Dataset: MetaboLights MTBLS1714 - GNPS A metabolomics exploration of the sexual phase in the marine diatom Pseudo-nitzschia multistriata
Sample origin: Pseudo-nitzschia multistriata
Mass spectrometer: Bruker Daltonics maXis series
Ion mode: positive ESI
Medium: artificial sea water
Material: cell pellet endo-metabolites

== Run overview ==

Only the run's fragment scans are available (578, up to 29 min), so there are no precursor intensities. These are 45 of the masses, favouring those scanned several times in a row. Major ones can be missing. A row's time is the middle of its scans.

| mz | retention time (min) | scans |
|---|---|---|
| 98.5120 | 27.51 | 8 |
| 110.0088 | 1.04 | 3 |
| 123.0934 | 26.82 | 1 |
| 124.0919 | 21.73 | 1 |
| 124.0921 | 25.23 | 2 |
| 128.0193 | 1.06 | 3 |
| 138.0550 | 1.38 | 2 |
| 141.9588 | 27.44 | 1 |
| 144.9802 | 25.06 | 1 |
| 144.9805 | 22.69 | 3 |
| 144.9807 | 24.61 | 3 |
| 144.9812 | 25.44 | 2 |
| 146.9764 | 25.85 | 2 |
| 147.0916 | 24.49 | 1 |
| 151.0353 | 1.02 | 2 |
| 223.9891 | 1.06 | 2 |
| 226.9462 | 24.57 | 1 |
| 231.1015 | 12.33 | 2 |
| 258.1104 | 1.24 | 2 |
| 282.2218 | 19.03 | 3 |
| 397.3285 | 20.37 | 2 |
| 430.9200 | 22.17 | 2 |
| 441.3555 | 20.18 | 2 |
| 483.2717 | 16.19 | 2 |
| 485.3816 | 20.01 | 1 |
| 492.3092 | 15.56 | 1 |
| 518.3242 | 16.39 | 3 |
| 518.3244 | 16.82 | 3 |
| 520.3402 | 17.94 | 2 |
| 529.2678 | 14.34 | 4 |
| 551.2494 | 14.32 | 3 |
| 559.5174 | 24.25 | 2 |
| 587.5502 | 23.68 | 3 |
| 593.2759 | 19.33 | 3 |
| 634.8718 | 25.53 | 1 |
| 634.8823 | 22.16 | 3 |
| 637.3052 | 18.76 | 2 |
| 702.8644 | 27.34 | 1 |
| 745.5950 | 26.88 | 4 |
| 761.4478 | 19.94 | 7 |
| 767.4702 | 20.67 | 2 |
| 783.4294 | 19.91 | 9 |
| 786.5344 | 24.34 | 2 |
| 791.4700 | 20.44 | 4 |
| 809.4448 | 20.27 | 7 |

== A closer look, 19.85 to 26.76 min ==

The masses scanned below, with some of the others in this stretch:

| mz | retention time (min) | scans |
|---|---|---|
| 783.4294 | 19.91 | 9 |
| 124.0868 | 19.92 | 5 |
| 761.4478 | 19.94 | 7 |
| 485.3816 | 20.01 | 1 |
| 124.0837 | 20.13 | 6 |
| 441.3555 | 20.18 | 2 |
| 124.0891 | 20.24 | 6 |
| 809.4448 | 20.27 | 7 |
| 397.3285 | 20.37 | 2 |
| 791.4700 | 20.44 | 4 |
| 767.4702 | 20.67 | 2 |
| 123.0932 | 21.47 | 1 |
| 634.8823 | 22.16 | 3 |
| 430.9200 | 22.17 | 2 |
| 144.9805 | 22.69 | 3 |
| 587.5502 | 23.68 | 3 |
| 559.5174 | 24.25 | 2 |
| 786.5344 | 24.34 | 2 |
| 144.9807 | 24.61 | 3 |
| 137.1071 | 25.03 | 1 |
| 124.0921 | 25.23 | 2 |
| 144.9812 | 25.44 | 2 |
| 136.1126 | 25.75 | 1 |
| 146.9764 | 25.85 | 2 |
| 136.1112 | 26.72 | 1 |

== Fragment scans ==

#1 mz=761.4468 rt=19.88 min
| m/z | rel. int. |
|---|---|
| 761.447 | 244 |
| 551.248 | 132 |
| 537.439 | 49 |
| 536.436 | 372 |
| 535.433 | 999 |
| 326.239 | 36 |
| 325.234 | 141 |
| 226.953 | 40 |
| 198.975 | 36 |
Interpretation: Tentatively the lipid SQDG 28:0 (C37H70O12S, [M+Na]+). A better scan would help confirm this.
Peak assignments: 761.447 = C37H70NaO12S+ precursor; 551.248 = C23H44NaO11S+; 325.234 = C17H34NaO4+

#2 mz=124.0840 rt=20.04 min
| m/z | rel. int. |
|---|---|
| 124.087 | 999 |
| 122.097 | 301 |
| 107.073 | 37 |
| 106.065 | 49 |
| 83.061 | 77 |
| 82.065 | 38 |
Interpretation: Unknown.

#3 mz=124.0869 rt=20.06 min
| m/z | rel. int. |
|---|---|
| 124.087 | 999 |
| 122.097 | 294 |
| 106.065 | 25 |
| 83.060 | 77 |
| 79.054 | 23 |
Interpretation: Ion C6H10N3+, likely [M+H]+ of C6H9N3; structure open.

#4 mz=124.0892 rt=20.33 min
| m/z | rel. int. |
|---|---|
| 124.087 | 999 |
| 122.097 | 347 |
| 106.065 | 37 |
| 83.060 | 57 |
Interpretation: Ion C6H10N3+, likely [M+H]+ of C6H9N3; structure open.

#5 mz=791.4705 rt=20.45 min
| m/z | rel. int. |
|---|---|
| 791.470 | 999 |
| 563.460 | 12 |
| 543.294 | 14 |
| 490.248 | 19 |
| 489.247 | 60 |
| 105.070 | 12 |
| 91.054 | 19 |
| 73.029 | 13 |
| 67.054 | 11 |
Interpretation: Low-mass fragments fit 105.070 C8H9+, 91.054 C7H7+, 73.029 C3H5O2+, 67.054 C5H7+.

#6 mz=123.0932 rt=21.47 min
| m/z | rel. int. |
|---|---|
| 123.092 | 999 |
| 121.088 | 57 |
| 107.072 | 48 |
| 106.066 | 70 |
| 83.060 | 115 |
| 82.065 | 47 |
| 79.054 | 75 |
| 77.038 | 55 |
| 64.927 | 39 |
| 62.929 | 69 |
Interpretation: Ion formula C7H11N2+; adduct and structure open.
Peak assignments: 107.072 = C7H9N+•; 106.066 = C7H8N+ (NH3 lost); 83.060 = C4H7N2+ (C3H4 lost); 82.065 = C5H8N+ (C2H3N lost); 79.054 = C6H7+ (CH4N2 lost); 77.038 = C6H5+ (CH6N2 lost)

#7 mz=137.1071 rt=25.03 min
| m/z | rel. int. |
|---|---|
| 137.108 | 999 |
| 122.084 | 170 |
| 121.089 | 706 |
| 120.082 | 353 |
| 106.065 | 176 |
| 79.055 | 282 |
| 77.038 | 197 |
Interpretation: Ion C8H13N2+, likely [M+H]+ of C8H12N2; structure open.
Peak assignments: 137.108 = C8H13N2+ precursor; 122.084 = C7H10N2+•; 121.089 = C8H11N+•; 120.082 = C8H10N+ (NH3 lost); 106.065 = C7H8N+ (CH5N lost); 79.055 = C6H7+ (C2H6N2 lost); 77.038 = C6H5+ (C2H8N2 lost)

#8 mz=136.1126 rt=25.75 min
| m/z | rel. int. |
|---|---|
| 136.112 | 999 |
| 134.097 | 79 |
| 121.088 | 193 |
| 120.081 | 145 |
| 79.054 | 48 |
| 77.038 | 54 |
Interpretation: Ion formula C9H14N+; adduct and structure open.
Peak assignments: 136.112 = C9H14N+ precursor; 121.088 = C8H11N+•; 120.081 = C8H10N+ (CH4 lost); 79.054 = C6H7+ (C3H7N lost); 77.038 = C6H5+ (C3H9N lost)

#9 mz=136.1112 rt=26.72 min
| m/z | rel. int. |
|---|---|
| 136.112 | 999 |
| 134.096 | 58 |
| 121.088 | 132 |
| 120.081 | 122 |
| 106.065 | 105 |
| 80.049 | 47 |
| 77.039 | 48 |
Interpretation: Ion formula C9H14N+; adduct and structure open.
Peak assignments: 136.112 = C9H14N+ precursor; 121.088 = C8H11N+•; 120.081 = C8H10N+ (CH4 lost); 106.065 = C7H8N+ (C2H6 lost); 80.049 = C5H6N+ (C4H8 lost); 77.039 = C6H5+ (C3H9N lost)

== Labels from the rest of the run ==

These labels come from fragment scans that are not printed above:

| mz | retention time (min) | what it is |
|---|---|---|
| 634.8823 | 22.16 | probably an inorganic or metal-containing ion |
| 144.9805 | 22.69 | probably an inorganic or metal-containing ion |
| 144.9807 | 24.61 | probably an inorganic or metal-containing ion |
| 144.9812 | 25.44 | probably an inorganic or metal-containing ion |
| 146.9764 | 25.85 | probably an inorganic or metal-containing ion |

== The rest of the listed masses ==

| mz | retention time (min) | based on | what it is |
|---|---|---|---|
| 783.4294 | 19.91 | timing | probably [M+2Na-H]+ of the molecule that gives 761.4478 (tentatively SQDG 28:0) |
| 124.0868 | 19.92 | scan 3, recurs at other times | probably C6H9N3 [M+H]+ (perhaps background, or a peak's tail) |
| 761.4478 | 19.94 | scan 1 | tentatively SQDG 28:0, C37H70O12S [M+Na]+ |
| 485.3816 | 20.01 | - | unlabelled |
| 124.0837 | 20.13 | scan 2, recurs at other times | unlabelled (perhaps background, or a peak's tail) |
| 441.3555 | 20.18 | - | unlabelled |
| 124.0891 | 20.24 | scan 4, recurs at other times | probably C6H9N3 [M+H]+ (perhaps background, or a peak's tail) |
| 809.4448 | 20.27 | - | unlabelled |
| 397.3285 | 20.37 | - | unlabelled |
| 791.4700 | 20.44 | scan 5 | unlabelled |
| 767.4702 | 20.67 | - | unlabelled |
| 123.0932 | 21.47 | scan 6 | C7H11N2+ |
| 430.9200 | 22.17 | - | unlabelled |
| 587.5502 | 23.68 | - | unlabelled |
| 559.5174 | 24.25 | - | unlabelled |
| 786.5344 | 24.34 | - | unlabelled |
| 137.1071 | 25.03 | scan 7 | probably C8H12N2 [M+H]+ |
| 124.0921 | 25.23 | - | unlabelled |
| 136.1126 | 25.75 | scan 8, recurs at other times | C9H14N+ (perhaps background, or a peak's tail) |
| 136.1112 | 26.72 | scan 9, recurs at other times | C9H14N+ (perhaps background, or a peak's tail) |

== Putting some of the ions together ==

- At 19.94 min, 2 masses probably come from one molecule, tentatively SQDG 28:0 (C37H70O12S): 761.4478 [M+Na]+ and 783.4294 [M+2Na-H]+.